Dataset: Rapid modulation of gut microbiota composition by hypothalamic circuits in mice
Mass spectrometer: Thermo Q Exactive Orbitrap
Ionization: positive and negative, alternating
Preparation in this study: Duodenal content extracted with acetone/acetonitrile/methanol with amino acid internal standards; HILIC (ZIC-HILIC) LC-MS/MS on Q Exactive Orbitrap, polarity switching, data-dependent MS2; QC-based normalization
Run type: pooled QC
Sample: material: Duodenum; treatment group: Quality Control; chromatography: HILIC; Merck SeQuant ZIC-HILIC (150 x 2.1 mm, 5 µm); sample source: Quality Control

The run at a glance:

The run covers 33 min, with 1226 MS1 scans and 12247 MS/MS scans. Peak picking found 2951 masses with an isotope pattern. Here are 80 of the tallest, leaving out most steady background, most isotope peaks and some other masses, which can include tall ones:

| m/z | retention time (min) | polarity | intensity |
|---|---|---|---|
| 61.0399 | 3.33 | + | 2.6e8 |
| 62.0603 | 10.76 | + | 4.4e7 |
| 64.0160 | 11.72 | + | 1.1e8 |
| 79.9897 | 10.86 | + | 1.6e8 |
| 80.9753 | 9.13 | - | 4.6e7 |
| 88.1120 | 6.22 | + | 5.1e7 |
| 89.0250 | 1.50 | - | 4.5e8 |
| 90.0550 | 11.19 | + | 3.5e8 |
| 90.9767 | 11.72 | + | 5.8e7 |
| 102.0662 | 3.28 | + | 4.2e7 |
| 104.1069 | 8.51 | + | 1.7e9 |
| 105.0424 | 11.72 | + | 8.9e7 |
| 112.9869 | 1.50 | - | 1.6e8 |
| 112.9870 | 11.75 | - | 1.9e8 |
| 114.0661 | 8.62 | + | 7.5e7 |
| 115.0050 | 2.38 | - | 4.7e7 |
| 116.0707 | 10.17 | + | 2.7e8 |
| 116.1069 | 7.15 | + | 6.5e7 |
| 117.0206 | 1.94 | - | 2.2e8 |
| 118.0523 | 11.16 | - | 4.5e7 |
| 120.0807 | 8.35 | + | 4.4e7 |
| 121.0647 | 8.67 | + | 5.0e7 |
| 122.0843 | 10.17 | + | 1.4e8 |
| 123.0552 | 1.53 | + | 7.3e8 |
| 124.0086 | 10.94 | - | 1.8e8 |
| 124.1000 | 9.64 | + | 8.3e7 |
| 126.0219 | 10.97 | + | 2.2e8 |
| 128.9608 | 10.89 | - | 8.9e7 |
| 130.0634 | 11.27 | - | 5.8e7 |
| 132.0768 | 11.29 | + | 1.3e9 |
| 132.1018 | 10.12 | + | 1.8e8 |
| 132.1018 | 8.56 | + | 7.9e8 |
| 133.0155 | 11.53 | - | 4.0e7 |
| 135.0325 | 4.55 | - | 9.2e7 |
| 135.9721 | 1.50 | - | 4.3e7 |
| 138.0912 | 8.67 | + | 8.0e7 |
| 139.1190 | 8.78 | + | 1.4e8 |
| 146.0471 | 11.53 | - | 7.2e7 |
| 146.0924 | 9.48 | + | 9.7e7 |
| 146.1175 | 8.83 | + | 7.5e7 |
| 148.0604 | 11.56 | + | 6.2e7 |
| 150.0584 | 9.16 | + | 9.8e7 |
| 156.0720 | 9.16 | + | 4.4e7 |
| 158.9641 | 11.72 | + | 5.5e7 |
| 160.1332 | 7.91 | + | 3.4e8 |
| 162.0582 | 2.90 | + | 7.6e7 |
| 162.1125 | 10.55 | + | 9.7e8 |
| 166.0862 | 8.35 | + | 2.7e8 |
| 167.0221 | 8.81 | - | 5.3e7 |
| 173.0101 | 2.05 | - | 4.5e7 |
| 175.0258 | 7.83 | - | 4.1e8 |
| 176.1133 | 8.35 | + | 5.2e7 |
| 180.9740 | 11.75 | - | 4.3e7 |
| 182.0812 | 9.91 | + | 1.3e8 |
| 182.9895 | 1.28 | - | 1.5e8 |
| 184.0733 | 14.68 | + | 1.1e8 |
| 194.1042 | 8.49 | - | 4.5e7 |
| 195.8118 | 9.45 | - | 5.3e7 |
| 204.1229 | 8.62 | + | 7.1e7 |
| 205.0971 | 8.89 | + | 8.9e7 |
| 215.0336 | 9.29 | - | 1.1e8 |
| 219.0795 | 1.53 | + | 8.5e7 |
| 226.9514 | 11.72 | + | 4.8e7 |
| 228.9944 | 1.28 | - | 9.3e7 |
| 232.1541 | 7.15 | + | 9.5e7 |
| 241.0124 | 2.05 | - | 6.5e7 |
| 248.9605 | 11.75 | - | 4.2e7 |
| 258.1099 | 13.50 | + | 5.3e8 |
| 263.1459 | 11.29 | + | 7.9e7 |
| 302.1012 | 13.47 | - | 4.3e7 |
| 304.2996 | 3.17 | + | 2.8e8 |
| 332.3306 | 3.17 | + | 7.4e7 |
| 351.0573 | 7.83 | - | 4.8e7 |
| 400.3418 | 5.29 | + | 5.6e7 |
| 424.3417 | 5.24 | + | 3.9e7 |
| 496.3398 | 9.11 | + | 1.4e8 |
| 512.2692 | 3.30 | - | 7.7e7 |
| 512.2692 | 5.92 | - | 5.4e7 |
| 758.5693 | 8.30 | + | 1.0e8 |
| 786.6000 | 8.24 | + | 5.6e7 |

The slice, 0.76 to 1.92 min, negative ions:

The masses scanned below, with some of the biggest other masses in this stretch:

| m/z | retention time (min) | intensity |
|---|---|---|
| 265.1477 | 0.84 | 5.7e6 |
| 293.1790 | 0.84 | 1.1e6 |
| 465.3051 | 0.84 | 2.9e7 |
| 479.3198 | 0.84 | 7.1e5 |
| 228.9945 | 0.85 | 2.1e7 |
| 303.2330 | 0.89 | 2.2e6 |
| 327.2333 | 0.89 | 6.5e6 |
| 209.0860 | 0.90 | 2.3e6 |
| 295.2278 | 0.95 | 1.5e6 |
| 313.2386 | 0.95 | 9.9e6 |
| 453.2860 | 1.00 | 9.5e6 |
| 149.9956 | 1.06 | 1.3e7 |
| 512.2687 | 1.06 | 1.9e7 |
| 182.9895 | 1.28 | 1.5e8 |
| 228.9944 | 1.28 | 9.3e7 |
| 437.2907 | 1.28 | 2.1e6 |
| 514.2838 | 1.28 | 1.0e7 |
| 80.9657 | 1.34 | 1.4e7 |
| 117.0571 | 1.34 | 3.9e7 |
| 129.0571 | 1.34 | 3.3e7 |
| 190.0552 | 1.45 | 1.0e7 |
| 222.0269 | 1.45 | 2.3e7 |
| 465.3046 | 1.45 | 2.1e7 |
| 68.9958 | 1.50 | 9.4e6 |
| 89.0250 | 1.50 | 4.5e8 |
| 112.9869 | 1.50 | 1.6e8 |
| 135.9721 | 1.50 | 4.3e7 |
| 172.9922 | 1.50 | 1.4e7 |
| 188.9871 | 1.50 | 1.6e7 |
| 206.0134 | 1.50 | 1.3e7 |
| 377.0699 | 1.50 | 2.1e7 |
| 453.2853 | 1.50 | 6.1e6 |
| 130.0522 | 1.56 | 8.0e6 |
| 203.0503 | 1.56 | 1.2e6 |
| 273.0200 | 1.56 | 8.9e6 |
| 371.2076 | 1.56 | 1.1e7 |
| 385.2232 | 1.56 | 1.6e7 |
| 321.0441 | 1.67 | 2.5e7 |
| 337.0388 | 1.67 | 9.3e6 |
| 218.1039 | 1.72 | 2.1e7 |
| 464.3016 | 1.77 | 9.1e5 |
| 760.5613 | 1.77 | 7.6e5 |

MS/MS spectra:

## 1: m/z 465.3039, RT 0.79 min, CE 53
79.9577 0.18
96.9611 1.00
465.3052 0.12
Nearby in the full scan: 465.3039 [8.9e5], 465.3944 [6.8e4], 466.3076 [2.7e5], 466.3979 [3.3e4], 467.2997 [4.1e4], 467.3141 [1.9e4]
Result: [M-H]- of C27H46O4S; probably cholesterol sulfate, CC(C)CCCC(C)C1CCC2C3CC=C4CC(OS(=O)(=O)O)CCC4(C)C3CCC12C or a near isomer. Likely class: Steroids and steroid derivatives. A better scan would help confirm this.
Peak assignments: m/z 96.9611 HO4S-; m/z 465.3052 C27H45O4S- precursor
Chance of each structure for C27H46O4S [M-H]-: cholesterol sulfate, CC(C)CCCC(C)C1CCC2C3CC=C4CC(OS(=O)(=O)O)CCC4(C)C3CCC12C: 0.38; 5a-cholest-7-en-3b-ol sulfate, CC(C)CCCC(C)C1CCC2C3=CCC4CC(OS(=O)(=O)O)CCC4(C)C3CCC21C: 0.11; none of these: 0.51

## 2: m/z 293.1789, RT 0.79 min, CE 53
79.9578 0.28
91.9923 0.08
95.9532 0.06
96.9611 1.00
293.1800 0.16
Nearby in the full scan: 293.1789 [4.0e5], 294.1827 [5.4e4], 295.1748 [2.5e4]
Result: Tentatively Myristyl sulfate, CCCCCCCCCCCCCCOS(=O)(=O)O or a related isomer (C14H30O4S, [M-H]-). Likely class: Organic sulfuric acids and derivatives. A better scan would help confirm this.
Peak assignments: m/z 96.9611 HO4S-; m/z 293.1800 C14H29O4S- precursor
Chance of each structure for C14H30O4S [M-H]-: Myristyl sulfate, CCCCCCCCCCCCCCOS(=O)(=O)O: 0.42; sodium-tetradecyl-sulfate, CCCCC(CC)CCC(CC(C)C)OS(=O)(=O)O: 0.13; 7-methyltridecyl hydrogen sulfate, CCCCCCC(C)CCCCCCOS(=O)(=O)O: 0.06; 5-methyltridecyl hydrogen sulfate, CCCCCCCCC(C)CCCCOS(=O)(=O)O: 0.04; 6-methyltridecyl hydrogen sulfate, CCCCCCCC(C)CCCCCOS(=O)(=O)O: 0.04; none of these: 0.31

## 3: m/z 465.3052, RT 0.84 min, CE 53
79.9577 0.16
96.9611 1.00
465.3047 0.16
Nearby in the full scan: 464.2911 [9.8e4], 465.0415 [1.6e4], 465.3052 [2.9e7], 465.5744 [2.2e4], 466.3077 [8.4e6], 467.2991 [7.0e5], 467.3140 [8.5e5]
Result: [M-H]- of C27H46O4S; probably cholesterol sulfate, CC(C)CCCC(C)C1CCC2C3CC=C4CC(OS(=O)(=O)O)CCC4(C)C3CCC12C or a near isomer. Likely class: Steroids and steroid derivatives. A better scan would help confirm this.
Peak assignments: m/z 96.9611 HO4S-; m/z 465.3047 C27H45O4S- precursor
Chance of each structure for C27H46O4S [M-H]-: cholesterol sulfate, CC(C)CCCC(C)C1CCC2C3CC=C4CC(OS(=O)(=O)O)CCC4(C)C3CCC12C: 0.38; 5a-cholest-7-en-3b-ol sulfate, CC(C)CCCC(C)C1CCC2C3=CCC4CC(OS(=O)(=O)O)CCC4(C)C3CCC21C: 0.11; none of these: 0.51

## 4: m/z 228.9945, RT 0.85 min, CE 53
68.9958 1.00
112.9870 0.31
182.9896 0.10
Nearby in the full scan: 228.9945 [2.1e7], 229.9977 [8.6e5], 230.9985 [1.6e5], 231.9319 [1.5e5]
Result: Ion formula C4H3F6O4-; adduct and structure open. Likely class: Organooxygen compounds.
Peak assignments: m/z 68.9958 CF3-; m/z 182.9896 C3HF6O2- (loss of CH2O2)

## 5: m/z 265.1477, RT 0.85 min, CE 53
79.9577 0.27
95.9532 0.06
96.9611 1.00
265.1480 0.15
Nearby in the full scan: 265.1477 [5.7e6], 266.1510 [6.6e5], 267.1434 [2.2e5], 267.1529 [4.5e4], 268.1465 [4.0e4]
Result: Reads as inorganic or metal-containing ion. A better scan would help confirm this.

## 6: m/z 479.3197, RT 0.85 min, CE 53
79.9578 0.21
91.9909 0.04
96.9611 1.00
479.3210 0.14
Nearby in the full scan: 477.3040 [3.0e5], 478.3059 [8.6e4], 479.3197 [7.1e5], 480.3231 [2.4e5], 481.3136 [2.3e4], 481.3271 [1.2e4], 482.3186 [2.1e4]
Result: C28H47O4S-; most likely C28H48O4S as [M-H]-. No structure assigned. Likely class: Steroids and steroid derivatives.
Peak assignments: m/z 96.9611 HO4S-; m/z 479.3210 C28H47O4S- precursor

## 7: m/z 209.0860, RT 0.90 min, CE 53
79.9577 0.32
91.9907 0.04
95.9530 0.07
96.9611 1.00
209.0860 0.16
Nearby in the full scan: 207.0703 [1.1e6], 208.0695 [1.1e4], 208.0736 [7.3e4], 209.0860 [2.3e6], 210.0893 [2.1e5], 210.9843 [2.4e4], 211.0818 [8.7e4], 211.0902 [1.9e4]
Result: Reads as inorganic or metal-containing ion.

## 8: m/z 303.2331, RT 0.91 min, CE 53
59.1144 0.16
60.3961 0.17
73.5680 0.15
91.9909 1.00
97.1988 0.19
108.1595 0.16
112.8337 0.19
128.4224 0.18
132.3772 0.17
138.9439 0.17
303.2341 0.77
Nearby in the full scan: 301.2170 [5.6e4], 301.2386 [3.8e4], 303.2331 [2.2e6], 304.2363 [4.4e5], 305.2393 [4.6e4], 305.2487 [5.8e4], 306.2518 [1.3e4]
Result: Tentative composition C20H31O2-. A better scan would help confirm this.

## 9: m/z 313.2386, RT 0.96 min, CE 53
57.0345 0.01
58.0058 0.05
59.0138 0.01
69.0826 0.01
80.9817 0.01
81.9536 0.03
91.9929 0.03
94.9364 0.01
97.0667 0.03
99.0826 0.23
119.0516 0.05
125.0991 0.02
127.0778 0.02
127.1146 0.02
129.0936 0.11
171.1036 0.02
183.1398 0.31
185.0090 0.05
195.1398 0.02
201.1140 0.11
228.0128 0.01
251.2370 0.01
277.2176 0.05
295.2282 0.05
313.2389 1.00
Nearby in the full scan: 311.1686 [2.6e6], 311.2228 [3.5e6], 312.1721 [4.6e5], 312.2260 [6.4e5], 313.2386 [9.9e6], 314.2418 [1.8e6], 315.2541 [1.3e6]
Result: Ion formula C18H33O4-; adduct and structure open. A better scan would help confirm this.
Peak assignments: m/z 59.0138 C2H3O2-; m/z 97.0667 C6H9O-; m/z 99.0826 C6H11O-; m/z 171.1036 C9H15O3-; m/z 183.1398 C11H19O2-; m/z 195.1398 C12H19O2-; m/z 201.1140 C10H17O4-; m/z 277.2176 C18H29O2- (loss of 2 H2O); m/z 295.2282 C18H31O3- (loss of H2O); m/z 313.2389 C18H33O4- precursor

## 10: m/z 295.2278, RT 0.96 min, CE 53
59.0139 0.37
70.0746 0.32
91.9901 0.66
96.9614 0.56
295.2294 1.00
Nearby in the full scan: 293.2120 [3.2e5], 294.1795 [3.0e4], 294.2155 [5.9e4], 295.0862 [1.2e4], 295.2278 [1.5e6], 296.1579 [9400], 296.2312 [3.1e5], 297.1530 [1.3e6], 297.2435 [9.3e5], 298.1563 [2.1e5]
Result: Appears at about the same time as scan 9, whose fragments include this mass, so it may be a piece broken off in the ion source. From this scan alone: Tentative composition C18H31O3-.

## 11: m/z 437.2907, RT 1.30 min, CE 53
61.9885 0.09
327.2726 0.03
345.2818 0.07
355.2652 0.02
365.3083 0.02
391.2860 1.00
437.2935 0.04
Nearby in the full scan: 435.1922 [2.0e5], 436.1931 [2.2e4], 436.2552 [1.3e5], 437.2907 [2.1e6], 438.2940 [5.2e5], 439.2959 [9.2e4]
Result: Ion formula C25H41O6-; adduct and structure open.
Peak assignments: m/z 391.2860 C24H39O4- (loss of CH2O2); m/z 437.2935 C25H41O6- precursor

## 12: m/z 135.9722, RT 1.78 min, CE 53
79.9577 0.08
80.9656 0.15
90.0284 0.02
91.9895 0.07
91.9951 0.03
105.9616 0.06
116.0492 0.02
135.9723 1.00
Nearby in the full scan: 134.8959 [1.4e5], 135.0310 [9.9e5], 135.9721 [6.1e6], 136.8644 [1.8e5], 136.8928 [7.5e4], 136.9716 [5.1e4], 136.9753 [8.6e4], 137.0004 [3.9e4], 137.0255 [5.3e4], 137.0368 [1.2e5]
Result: Reads as inorganic or metal-containing ion.

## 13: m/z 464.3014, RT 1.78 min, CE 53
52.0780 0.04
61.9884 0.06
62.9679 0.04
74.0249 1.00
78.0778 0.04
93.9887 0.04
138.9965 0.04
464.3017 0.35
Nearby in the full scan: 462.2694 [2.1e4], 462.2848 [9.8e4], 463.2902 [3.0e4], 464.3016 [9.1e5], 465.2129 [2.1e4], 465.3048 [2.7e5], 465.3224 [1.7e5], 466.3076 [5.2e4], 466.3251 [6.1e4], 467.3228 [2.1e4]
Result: C26H42NO6-; most likely C26H43NO6 as [M-H]-. No structure assigned.
Peak assignments: m/z 74.0249 C2H4NO2-; m/z 464.3017 C26H42NO6- precursor
Chance of each structure for C26H43NO6 [M-H]-: CC(CCC(=O)NCC(=O)O)C1CCC2C3CC(O)C4CC(O)CCC4(C)C3CC(O)C12C: 0.17; glycohyocholic acid, CC(CCC(=O)NCC(=O)O)C1CCC2C3C(O)C(O)C4CC(O)CCC4(C)C3CCC12C: 0.13; CC(CCC(=O)NCC(=O)O)C1CCC2C3(O)CCC4CC(O)CCC4(C)C3CC(O)C12C: 0.08; glycocholic acid, CC(CCC(=O)NCC(=O)O)C1CCC2C3C(O)CC4CC(O)CCC4(C)C3CC(O)C12C: 0.04; none of these: 0.58

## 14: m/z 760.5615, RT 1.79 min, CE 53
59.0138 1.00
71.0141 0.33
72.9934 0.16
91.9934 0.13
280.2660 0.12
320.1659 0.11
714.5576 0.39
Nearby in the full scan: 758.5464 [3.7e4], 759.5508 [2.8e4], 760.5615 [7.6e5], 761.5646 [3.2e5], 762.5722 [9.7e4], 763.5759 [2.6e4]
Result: Mass differences fit CH2O2 to 714.5576. Small ions: 72.9934 C2HO3-, 71.0141 C3H3O2-, 59.0138 C2H3O2-.

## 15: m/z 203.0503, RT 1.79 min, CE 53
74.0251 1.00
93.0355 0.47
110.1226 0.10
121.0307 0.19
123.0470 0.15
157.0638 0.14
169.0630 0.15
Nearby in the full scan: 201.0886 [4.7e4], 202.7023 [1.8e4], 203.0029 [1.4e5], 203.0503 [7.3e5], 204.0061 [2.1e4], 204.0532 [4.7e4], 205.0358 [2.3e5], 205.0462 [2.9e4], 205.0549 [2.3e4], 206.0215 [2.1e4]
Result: Mass differences fit H2S to 169.0630. Small ions: 74.0251 C2H4NO2-. Commonly read as 74.0251 (glycinate), though other structures fit.

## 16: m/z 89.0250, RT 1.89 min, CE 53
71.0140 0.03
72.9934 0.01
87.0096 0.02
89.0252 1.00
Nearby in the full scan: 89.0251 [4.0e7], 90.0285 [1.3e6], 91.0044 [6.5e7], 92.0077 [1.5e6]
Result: C3H5O3-; most likely C3H6O3 as [M-H]-. No structure assigned.
Peak assignments: m/z 71.0140 C3H3O2- (loss of H2O); m/z 72.9934 C2HO3- (loss of CH4); m/z 89.0252 C3H5O3- precursor
Chance of each structure for C3H6O3 [M-H]-: Lactic acid, CC(O)C(=O)O: 0.24; 1,1-dihydroxypropan-2-one, CC(=O)C(O)O: 0.08; Dihydroxyacetone, O=C(CO)CO: 0.06; prop-2-ene-1,1,2-triol, C=C(O)C(O)O: 0.05; 3,3-dihydroxypropanal, O=CCC(O)O: 0.04; none of these: 0.53

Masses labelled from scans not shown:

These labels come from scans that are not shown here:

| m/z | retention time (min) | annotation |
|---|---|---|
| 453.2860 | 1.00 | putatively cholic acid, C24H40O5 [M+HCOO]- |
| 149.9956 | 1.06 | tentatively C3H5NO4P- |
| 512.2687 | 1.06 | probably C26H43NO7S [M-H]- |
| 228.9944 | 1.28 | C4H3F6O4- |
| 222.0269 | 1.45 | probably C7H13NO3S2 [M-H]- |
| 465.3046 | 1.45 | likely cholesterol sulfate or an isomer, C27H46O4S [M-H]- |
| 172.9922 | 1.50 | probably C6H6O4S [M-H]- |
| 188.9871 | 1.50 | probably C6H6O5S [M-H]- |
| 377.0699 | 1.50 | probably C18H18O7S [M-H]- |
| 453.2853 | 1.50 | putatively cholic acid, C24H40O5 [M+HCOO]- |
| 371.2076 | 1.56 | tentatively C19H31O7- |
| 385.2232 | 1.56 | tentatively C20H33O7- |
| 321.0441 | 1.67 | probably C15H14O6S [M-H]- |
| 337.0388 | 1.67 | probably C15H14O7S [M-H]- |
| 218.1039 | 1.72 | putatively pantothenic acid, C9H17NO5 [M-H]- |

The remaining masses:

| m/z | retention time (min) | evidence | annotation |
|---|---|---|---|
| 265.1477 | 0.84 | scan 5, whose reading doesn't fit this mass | unassigned |
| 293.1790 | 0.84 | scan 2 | tentatively Myristyl sulfate or an isomer, C14H30O4S [M-H]-, usually a lab contaminant |
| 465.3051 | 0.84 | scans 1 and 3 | likely cholesterol sulfate or an isomer, C27H46O4S [M-H]- |
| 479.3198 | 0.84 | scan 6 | probably C28H48O4S [M-H]- |
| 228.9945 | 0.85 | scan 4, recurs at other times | C4H3F6O4- (perhaps background, or a peak's tail) |
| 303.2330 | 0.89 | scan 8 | tentatively C20H31O2- |
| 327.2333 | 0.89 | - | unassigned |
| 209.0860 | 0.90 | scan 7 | probably an inorganic or metal-containing ion |
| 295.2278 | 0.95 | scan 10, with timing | C18H31O3-, probably an in-source fragment of the molecule that gives 313.2386 (C18H33O4-) |
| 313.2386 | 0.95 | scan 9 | probably C18H33O4- |
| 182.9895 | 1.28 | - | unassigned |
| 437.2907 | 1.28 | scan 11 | C25H41O6- |
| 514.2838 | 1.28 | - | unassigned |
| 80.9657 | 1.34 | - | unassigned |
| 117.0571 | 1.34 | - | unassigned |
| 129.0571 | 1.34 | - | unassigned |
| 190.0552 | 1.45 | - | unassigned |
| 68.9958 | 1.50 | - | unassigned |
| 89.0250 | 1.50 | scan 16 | probably C3H6O3 [M-H]- |
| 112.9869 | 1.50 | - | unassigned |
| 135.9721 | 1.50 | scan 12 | probably an inorganic or metal-containing ion |
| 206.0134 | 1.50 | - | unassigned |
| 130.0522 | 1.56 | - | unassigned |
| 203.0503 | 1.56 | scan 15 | unassigned |
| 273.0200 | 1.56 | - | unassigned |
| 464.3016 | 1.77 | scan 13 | probably C26H43NO6 [M-H]- |
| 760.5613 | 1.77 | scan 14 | unassigned |